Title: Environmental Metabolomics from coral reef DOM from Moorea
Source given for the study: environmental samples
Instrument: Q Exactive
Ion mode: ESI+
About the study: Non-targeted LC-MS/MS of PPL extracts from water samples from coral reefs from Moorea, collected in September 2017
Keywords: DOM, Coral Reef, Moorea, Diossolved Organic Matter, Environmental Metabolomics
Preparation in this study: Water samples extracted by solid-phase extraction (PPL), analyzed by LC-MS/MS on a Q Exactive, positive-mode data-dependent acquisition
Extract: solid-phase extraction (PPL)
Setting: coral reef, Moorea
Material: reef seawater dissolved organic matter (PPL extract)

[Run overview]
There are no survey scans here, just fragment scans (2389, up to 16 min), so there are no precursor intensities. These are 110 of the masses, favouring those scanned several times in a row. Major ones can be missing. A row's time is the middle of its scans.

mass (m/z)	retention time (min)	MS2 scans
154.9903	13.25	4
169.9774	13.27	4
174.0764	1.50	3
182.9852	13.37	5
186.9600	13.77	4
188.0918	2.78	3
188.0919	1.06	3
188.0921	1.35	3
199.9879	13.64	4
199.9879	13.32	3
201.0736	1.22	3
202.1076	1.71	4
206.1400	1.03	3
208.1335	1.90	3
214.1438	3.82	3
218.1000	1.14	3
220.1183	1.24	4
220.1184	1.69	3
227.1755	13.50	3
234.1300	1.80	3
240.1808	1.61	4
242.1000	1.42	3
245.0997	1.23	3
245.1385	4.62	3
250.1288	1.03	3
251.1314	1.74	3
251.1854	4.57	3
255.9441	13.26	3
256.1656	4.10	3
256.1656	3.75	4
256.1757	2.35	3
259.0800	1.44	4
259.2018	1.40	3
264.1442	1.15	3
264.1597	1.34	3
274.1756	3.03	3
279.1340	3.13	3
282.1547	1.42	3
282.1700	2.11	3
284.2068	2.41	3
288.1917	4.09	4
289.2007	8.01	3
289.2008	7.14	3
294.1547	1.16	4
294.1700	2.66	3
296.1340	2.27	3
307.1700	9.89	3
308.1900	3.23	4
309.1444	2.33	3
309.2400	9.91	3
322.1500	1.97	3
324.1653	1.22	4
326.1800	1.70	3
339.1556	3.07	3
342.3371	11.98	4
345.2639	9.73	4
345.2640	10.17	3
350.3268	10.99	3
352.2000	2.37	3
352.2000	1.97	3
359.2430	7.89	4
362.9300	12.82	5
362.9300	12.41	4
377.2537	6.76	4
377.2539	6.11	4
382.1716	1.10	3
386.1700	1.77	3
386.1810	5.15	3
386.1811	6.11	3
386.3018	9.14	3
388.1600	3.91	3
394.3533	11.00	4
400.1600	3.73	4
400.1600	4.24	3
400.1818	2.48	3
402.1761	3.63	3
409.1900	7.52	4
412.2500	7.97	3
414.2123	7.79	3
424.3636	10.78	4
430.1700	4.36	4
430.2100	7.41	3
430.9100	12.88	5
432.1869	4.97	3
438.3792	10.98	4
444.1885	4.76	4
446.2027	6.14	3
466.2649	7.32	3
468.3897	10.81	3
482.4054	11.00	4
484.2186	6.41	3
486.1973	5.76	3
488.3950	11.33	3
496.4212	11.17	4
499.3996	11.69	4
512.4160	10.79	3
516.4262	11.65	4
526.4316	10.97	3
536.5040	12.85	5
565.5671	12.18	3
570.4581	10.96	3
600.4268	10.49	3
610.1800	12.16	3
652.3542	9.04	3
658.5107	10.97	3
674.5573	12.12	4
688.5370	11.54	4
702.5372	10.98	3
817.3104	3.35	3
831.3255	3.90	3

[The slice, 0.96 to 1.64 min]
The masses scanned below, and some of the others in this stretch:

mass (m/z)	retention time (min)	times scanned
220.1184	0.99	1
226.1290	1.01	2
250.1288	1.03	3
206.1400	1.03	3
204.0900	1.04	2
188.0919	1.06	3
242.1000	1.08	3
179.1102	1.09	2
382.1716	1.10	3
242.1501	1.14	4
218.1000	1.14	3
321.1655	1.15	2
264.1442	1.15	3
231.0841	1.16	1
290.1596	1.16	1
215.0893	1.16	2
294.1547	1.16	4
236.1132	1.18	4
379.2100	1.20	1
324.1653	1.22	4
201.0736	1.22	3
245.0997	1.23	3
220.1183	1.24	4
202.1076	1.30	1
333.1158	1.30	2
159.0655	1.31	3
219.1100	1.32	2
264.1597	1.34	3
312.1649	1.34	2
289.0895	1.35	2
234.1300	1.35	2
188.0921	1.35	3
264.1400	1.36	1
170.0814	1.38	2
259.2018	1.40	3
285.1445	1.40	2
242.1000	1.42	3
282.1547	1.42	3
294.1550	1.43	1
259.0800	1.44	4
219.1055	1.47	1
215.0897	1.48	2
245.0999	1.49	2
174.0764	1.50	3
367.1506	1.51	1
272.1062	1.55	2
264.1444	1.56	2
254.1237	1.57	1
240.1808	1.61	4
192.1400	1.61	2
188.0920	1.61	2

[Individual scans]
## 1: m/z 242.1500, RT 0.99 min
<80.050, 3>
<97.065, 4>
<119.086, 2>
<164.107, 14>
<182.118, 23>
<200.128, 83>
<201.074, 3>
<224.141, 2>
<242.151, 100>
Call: Likely formula C11H19N3O3 ([M+H]+, ion C11H20N3O3+).
Peak formulas, by exact mass: 97.065 C6H9O+ loss of C5H11N3O2 | 164.107 C10H14NO+ loss of CH6N2O2 | 182.118 C10H16NO2+ loss of CH4N2O | 200.128 C10H18NO3+ loss of CH2N2 | 242.151 precursor
Possible structures for C11H19N3O3 [M+H]+ (probability): CC1(O)CC2CNC(=N)NC2(C)C(=O)CC1O, p=12% | CC12CC3CNC(=N)NC3(C)C(O)(CC1O)O2, p=9% | not listed, p=79%

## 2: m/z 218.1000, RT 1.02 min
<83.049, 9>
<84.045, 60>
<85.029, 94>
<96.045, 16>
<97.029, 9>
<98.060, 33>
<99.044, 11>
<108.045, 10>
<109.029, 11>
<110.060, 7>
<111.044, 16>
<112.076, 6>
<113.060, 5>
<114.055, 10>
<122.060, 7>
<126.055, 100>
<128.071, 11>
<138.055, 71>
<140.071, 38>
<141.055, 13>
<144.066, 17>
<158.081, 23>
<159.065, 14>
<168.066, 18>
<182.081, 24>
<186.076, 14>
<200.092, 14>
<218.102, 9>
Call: Likely formula C9H15NO5 ([M+H]+, ion C9H16NO5+).
Peak formulas, by exact mass: 83.049 C5H7O+ loss of C4H9NO4 | 84.045 C4H6NO+ loss of C5H10O4 | 85.029 C4H5O2+ loss of C5H11NO3 | 96.045 C5H6NO+ loss of C4H10O4 | 97.029 C5H5O2+ loss of C4H11NO3 | 98.060 C5H8NO+ loss of C4H8O4 | 99.044 C5H7O2+ loss of C4H9NO3 | 108.045 C6H6NO+ | 109.029 C6H5O2+ | 110.060 C6H8NO+ loss of C3H8O4 | 111.044 C6H7O2+ loss of C3H9NO3 | 112.076 C6H10NO+ loss of C3H6O4 | 113.060 C6H9O2+ loss of C3H7NO3 | 114.055 C5H8NO2+ loss of C4H8O3 | 122.060 C7H8NO+ | 126.055 C6H8NO2+ loss of C3H8O3 | 128.071 C6H10NO2+ loss of C3H6O3 | 138.055 C7H8NO2+ | 140.071 C7H10NO2+ loss of C2H6O3 | 141.055 C7H9O3+ loss of C2H7NO2 | 144.066 C6H10NO3+ loss of C3H6O2 | 158.081 C7H12NO3+ loss of C2H4O2 | 159.065 C7H11O4+ loss of C2H5NO | 168.066 C8H10NO3+ | 182.081 C9H12NO3+ loss of 2 H2O | 186.076 C8H12NO4+ loss of CH4O | 200.092 C9H14NO4+ loss of H2O | 218.102 precursor

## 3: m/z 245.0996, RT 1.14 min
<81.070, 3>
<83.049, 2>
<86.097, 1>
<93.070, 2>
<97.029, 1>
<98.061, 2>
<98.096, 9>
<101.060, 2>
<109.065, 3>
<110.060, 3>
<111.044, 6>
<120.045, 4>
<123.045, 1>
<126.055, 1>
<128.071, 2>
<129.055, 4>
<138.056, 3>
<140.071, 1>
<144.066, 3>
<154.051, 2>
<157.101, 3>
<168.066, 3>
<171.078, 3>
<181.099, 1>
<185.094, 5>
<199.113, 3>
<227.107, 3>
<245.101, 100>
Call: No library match. No formula scored well. Low-mass fragments fit 157.101 C12H13+, 140.071 C7H10NO2+, 138.056 C7H8NO2+, 128.071 C6H10NO2+, 126.055 C6H8NO2+, 110.060 C6H8NO+, 109.065 C7H9O+, 101.060 C5H9O2+, 98.096 C6H12N+, 93.070 C7H9+, 86.097 C5H12N+, 83.049 C5H7O+, 81.070 C6H9+.

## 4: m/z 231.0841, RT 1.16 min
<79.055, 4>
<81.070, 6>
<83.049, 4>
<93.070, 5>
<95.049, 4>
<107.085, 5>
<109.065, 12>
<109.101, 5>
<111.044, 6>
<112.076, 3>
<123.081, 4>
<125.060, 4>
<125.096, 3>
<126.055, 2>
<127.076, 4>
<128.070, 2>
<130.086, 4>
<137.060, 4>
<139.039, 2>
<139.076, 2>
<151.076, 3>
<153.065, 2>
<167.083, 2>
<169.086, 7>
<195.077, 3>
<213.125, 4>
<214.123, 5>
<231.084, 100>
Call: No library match. No formula scored well. Low-mass fragments fit 128.070 C6H10NO2+, 126.055 C6H8NO2+, 112.076 C6H10NO+, 107.085 C8H11+, 95.049 C6H7O+, 93.070 C7H9+, 81.070 C6H9+, 79.055 C6H7+.

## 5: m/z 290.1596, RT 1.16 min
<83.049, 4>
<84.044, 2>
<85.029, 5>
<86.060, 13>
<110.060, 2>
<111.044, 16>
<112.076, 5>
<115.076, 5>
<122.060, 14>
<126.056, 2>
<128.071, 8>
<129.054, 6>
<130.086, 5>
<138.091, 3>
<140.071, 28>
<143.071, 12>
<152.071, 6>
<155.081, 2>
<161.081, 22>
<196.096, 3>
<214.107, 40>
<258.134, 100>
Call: Likely formula C13H23NO6 ([M+H]+, ion C13H24NO6+).
Peak formulas, by exact mass: 83.049 C5H7O+ | 85.029 C4H5O2+ | 86.060 C4H8NO+ | 111.044 C6H7O2+ loss of C7H17NO4 | 112.076 C6H10NO+ loss of C7H14O5 | 115.076 C6H11O2+ loss of C7H13NO4 | 122.060 C7H8NO+ | 128.071 C6H10NO2+ loss of C7H14O4 | 129.054 C6H9O3+ loss of C7H15NO3 | 130.086 C6H12NO2+ loss of C7H12O4 | 140.071 C7H10NO2+ loss of C6H14O4 | 143.071 C7H11O3+ loss of C6H13NO3 | 152.071 C8H10NO2+ | 161.081 C7H13O4+ loss of C6H11NO2 | 214.107 C10H16NO4+ loss of C3H8O2 | 258.134 C12H20NO5+ loss of CH4O

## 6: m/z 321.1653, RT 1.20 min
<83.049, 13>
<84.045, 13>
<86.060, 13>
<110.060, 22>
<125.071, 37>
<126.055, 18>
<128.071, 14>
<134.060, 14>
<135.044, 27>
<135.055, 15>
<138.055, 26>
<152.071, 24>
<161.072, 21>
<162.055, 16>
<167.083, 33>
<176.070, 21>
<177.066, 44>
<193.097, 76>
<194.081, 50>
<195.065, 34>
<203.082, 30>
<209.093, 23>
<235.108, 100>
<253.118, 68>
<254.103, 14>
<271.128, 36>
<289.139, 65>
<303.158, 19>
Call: Likely formula C13H24N2O7 ([M+H]+, ion C13H25N2O7+).
Peak formulas, by exact mass: 83.049 C5H7O+ | 84.045 C4H6NO+ | 86.060 C4H8NO+ | 110.060 C6H8NO+ | 125.071 C6H9N2O+ loss of C7H16O6 | 126.055 C6H8NO2+ loss of C7H17NO5 | 128.071 C6H10NO2+ loss of C7H15NO5 | 134.060 C8H8NO+ | 135.044 C8H7O2+ | 135.055 C7H7N2O+ | 138.055 C7H8NO2+ | 152.071 C8H10NO2+ | 161.072 C9H9N2O+ | 162.055 C9H8NO2+ | 167.083 C8H11N2O2+ | 176.070 C10H10NO2+ | 193.097 C10H13N2O2+ | 194.081 C10H12NO3+ | 195.065 C10H11O4+ | 203.082 C11H11N2O2+ | 235.108 C12H15N2O3+ | 253.118 C12H17N2O4+ | 254.103 C12H16NO5+ | 271.128 C12H19N2O5+ | 289.139 C12H21N2O6+ loss of CH4O

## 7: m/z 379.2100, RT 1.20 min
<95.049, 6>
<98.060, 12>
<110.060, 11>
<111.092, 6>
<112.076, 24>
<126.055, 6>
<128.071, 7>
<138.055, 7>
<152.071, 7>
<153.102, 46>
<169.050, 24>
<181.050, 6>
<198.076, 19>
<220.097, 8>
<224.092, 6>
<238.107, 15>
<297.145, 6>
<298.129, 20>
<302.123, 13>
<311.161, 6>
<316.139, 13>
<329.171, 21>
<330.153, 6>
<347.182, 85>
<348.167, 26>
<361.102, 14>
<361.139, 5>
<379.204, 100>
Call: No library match. No formula scored well. Mass differences fit CH5N to 348.167. Low-mass fragments fit 169.050 C8H9O4+, 153.102 C8H13N2O+, 152.071 C8H10NO2+, 138.055 C7H8NO2+, 128.071 C6H10NO2+, 126.055 C6H8NO2+, 112.076 C6H10NO+, 111.092 C6H11N2+, 110.060 C6H8NO+, 98.060 C5H8NO+, 95.049 C6H7O+.

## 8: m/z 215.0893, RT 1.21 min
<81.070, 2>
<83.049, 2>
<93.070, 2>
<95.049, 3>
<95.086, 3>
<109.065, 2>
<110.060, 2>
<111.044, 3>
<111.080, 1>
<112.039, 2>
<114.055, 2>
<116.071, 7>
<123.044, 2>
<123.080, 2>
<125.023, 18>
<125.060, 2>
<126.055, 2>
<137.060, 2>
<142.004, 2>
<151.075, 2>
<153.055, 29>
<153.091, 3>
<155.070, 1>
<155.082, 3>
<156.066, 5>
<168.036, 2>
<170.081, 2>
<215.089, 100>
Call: Best ion formula, uncertain: C8H16NaO5+.

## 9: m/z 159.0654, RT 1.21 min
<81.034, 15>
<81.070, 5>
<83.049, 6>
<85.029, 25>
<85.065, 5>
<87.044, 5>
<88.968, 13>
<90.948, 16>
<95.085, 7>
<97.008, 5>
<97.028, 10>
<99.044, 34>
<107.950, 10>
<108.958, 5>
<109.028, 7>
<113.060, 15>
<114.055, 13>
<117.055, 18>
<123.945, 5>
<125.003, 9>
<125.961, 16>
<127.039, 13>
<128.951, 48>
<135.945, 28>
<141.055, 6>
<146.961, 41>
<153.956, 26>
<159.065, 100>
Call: The ion is C7H11O4+. Possibly formed in the source.

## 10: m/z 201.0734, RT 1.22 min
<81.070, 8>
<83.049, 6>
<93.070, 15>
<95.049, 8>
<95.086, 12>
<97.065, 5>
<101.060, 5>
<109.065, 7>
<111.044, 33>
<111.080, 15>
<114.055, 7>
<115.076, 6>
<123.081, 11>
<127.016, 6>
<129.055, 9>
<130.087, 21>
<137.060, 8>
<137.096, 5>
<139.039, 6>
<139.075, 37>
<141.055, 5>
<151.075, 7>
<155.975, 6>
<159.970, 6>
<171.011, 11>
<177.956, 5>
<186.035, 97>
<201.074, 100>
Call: Best ion formula, uncertain: C7H14NaO5+.

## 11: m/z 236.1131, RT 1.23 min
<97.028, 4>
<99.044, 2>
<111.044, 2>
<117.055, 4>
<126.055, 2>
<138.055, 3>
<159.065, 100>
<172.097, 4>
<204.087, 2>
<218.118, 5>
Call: [M+NH4]+ of C9H14O6, probably triacetin, CC(=O)OCC(COC(C)=O)OC(C)=O.
Peak formulas, by exact mass: 159.065 C7H11O4+ loss of C2H7NO2
Possible structures for C9H14O6 [M+NH4]+ (probability): triacetin, CC(=O)OCC(COC(C)=O)OC(C)=O, p=79% | 1,1-diacetyloxypropan-2-yl acetate, CC(=O)OC(C)C(OC(C)=O)OC(C)=O, p=4% | not listed, p=17%

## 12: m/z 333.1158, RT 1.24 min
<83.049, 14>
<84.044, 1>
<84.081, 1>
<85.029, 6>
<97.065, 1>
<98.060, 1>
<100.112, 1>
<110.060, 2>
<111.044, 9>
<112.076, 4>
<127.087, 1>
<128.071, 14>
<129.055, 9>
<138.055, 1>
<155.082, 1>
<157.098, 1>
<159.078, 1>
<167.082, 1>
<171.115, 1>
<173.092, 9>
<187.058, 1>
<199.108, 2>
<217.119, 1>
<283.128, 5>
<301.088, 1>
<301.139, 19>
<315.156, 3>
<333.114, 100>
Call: Best ion formula, uncertain: C12H22NaO9+.

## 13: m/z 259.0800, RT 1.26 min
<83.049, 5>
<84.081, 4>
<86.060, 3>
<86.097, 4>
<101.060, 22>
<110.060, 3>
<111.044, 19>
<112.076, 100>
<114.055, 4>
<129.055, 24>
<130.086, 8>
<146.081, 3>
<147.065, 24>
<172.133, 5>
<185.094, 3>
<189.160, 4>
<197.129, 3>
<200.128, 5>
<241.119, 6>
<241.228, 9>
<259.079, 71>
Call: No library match. No formula scored well. Low-mass fragments fit 147.065 C6H11O4+, 129.055 C6H9O3+, 112.076 C6H10NO+, 111.044 C6H7O2+, 101.060 C5H9O2+.

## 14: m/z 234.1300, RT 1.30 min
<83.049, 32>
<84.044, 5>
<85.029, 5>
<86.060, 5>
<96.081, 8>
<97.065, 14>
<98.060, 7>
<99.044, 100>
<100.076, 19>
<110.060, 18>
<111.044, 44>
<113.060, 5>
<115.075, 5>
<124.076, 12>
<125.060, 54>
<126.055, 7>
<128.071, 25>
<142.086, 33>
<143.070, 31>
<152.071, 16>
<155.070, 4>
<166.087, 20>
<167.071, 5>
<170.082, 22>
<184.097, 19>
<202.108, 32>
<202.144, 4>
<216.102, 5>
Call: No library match. No formula scored well. Low-mass fragments fit 96.081 C6H10N+.

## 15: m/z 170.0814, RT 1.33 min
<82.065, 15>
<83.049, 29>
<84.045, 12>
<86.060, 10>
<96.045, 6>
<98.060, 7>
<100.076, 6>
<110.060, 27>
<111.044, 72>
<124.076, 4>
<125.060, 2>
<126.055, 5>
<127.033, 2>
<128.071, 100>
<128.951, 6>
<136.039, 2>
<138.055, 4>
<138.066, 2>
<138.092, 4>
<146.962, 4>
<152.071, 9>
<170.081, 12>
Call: The ion is C8H12NO3+. Possibly formed in the source.
Peak formulas, by exact mass: 82.065 C5H8N+ loss of C3H4O3 | 83.049 C5H7O+ loss of C3H5NO2 | 84.045 C4H6NO+ loss of C4H6O2 | 86.060 C4H8NO+ loss of C4H4O2 | 96.045 C5H6NO+ loss of C3H6O2 | 98.060 C5H8NO+ loss of C3H4O2 | 100.076 C5H10NO+ loss of C3H2O2 | 110.060 C6H8NO+ loss of C2H4O2 | 111.044 C6H7O2+ loss of C2H5NO | 124.076 C7H10NO+ loss of CH2O2 | 126.055 C6H8NO2+ loss of C2H4O | 128.071 C6H10NO2+ loss of C2H2O | 152.071 C8H10NO2+ loss of H2O | 170.081 precursor

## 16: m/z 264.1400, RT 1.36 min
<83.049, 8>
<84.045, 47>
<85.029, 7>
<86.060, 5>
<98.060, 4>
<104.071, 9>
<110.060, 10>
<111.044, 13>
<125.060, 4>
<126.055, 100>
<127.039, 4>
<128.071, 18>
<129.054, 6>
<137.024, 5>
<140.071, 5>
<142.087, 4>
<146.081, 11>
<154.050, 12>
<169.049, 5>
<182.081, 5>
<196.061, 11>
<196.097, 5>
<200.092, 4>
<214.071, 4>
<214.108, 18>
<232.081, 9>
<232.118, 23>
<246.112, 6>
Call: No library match. No formula scored well. Low-mass fragments fit 110.060 C6H8NO+, 86.060 C4H8NO+, 84.045 C4H6NO+, 83.049 C5H7O+.

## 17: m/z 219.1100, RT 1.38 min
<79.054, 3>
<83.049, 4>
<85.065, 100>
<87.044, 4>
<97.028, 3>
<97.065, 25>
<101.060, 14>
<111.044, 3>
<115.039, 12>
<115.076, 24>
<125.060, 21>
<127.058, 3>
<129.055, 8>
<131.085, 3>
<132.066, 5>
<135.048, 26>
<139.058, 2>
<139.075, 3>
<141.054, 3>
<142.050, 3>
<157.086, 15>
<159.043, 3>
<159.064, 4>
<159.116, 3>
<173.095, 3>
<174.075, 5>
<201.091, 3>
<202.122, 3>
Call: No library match. No formula scored well. Low-mass fragments fit 157.086 C8H13O3+, 132.066 C5H10NO3+, 125.060 C7H9O2+, 115.076 C6H11O2+, 101.060 C5H9O2+, 97.065 C6H9O+, 85.065 C5H9O+.

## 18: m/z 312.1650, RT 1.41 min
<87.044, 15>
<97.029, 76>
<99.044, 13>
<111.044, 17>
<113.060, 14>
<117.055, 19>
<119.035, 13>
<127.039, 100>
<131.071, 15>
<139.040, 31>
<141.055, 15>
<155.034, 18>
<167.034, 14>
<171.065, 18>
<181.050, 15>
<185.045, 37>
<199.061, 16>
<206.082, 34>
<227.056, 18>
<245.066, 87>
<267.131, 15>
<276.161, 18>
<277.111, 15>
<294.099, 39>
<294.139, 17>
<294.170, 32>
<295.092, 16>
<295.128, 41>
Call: Best ion formula, uncertain: C12H26NO8+. Another ion of the same compound would help confirm this.
Peak formulas, by exact mass: 87.044 C4H7O2+ | 97.029 C5H5O2+ | 99.044 C5H7O2+ | 111.044 C6H7O2+ | 113.060 C6H9O2+ | 117.055 C5H9O3+ loss of C7H17NO5 | 119.035 C4H7O4+ loss of C8H19NO4 | 127.039 C6H7O3+ | 131.071 C6H11O3+ loss of C6H15NO5 | 139.040 C7H7O3+ | 141.055 C7H9O3+ | 155.034 C7H7O4+ | 167.034 C8H7O4+ | 171.065 C8H11O4+ | 181.050 C9H9O4+ | 199.061 C9H11O5+

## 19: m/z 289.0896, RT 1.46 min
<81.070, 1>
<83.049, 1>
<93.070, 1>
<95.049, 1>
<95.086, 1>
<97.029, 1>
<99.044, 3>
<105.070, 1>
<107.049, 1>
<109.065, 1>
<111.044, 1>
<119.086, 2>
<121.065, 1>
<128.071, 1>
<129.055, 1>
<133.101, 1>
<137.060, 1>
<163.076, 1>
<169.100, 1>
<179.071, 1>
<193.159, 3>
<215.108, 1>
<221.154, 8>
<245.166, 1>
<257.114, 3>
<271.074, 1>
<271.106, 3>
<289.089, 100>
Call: Best ion formula, uncertain: C10H18NaO8+. Another ion of the same compound would help confirm this.

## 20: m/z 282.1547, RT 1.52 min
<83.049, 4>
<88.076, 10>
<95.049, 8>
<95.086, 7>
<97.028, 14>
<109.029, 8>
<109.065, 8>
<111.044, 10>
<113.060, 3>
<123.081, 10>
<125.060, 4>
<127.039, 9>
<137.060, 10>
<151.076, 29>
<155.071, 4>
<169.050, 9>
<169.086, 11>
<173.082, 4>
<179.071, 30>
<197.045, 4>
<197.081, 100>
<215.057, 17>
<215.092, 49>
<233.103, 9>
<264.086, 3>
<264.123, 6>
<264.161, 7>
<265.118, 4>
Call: Best ion formula, uncertain: C11H24NO7+.
Peak formulas, by exact mass: 83.049 C5H7O+ | 95.049 C6H7O+ | 95.086 C7H11+ | 97.028 C5H5O2+ | 109.029 C6H5O2+ | 109.065 C7H9O+ | 111.044 C6H7O2+ | 123.081 C8H11O+ | 125.060 C7H9O2+ | 127.039 C6H7O3+ | 137.060 C8H9O2+ | 151.076 C9H11O2+ | 169.050 C8H9O4+ | 169.086 C9H13O3+ | 179.071 C10H11O3+ | 197.081 C10H13O4+ | 215.092 C10H15O5+ | 233.103 C10H17O6+

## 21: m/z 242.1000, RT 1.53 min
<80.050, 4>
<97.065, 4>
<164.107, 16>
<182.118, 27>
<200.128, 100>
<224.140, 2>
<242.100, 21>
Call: Best ion formula, uncertain: C9H17NNaO5+. This scan alone may not settle the call. Some main peaks are unassigned, so the spectrum may be mixed.

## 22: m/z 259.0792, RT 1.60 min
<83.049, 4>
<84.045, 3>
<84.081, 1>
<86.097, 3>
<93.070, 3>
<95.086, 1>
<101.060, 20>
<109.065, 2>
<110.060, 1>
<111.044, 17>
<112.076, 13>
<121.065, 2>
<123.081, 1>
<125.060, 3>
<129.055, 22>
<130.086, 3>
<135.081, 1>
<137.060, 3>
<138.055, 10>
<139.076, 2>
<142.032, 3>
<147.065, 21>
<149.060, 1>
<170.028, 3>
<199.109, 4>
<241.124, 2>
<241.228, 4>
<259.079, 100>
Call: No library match. No formula scored well. Low-mass fragments fit 147.065 C6H11O4+, 138.055 C7H8NO2+, 135.081 C9H11O+, 129.055 C6H9O3+, 121.065 C8H9O+, 112.076 C6H10NO+, 110.060 C6H8NO+, 109.065 C7H9O+, 101.060 C5H9O2+, 95.086 C7H11+, 93.070 C7H9+, 84.081 C5H10N+, 84.045 C4H6NO+, 83.049 C5H7O+.

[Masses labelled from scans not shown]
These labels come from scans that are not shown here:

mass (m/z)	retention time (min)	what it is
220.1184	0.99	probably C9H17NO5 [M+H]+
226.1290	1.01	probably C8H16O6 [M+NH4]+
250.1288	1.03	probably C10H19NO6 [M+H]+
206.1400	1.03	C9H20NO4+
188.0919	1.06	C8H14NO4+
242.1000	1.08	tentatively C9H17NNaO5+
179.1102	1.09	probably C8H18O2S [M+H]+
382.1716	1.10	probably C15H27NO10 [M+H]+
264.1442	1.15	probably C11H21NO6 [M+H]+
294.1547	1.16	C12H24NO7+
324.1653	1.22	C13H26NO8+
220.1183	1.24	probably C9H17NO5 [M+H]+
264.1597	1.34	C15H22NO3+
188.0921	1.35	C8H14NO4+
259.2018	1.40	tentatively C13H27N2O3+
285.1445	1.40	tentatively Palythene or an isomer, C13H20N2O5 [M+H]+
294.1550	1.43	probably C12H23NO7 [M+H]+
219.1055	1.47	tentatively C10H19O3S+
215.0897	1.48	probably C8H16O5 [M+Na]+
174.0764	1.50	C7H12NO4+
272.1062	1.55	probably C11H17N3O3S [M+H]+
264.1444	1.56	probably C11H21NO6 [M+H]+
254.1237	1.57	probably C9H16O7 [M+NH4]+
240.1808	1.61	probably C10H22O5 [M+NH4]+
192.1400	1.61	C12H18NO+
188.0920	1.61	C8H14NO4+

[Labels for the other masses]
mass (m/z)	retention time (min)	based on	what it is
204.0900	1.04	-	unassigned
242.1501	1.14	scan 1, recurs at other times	probably C11H19N3O3 [M+H]+ (perhaps background, or a peak's tail)
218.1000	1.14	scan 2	probably C9H15NO5 [M+H]+
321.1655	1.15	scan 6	probably C13H24N2O7 [M+H]+
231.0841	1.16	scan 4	unassigned
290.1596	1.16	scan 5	probably C13H23NO6 [M+H]+
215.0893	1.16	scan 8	tentatively C8H16NaO5+
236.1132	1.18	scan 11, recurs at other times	likely triacetin, C9H14O6 [M+NH4]+ (perhaps background, or a peak's tail)
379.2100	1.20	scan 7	unassigned
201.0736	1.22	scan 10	tentatively C7H14NaO5+
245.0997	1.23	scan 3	unassigned
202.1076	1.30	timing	probably [M+H-H2O]+ of the molecule that gives 220.1183 (C9H17NO5)
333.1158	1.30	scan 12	tentatively C12H22NaO9+
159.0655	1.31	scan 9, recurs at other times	probably C7H11O4+ (perhaps background, or a peak's tail)
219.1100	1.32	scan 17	unassigned
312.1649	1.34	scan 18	tentatively C12H26NO8+
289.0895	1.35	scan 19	tentatively C10H18NaO8+
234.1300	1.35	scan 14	unassigned
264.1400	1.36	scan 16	unassigned
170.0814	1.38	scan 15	C8H12NO3+
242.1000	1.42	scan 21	tentatively C9H17NNaO5+ (the spectrum may be mixed)
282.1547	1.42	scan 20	tentatively C11H24NO7+
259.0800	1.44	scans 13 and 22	unassigned
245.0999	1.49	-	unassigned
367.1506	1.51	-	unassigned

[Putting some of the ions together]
- At 1.24 min, 2 masses probably come from one molecule, C9H17NO5: 220.1183 [M+H]+ and 202.1076 [M+H-H2O]+.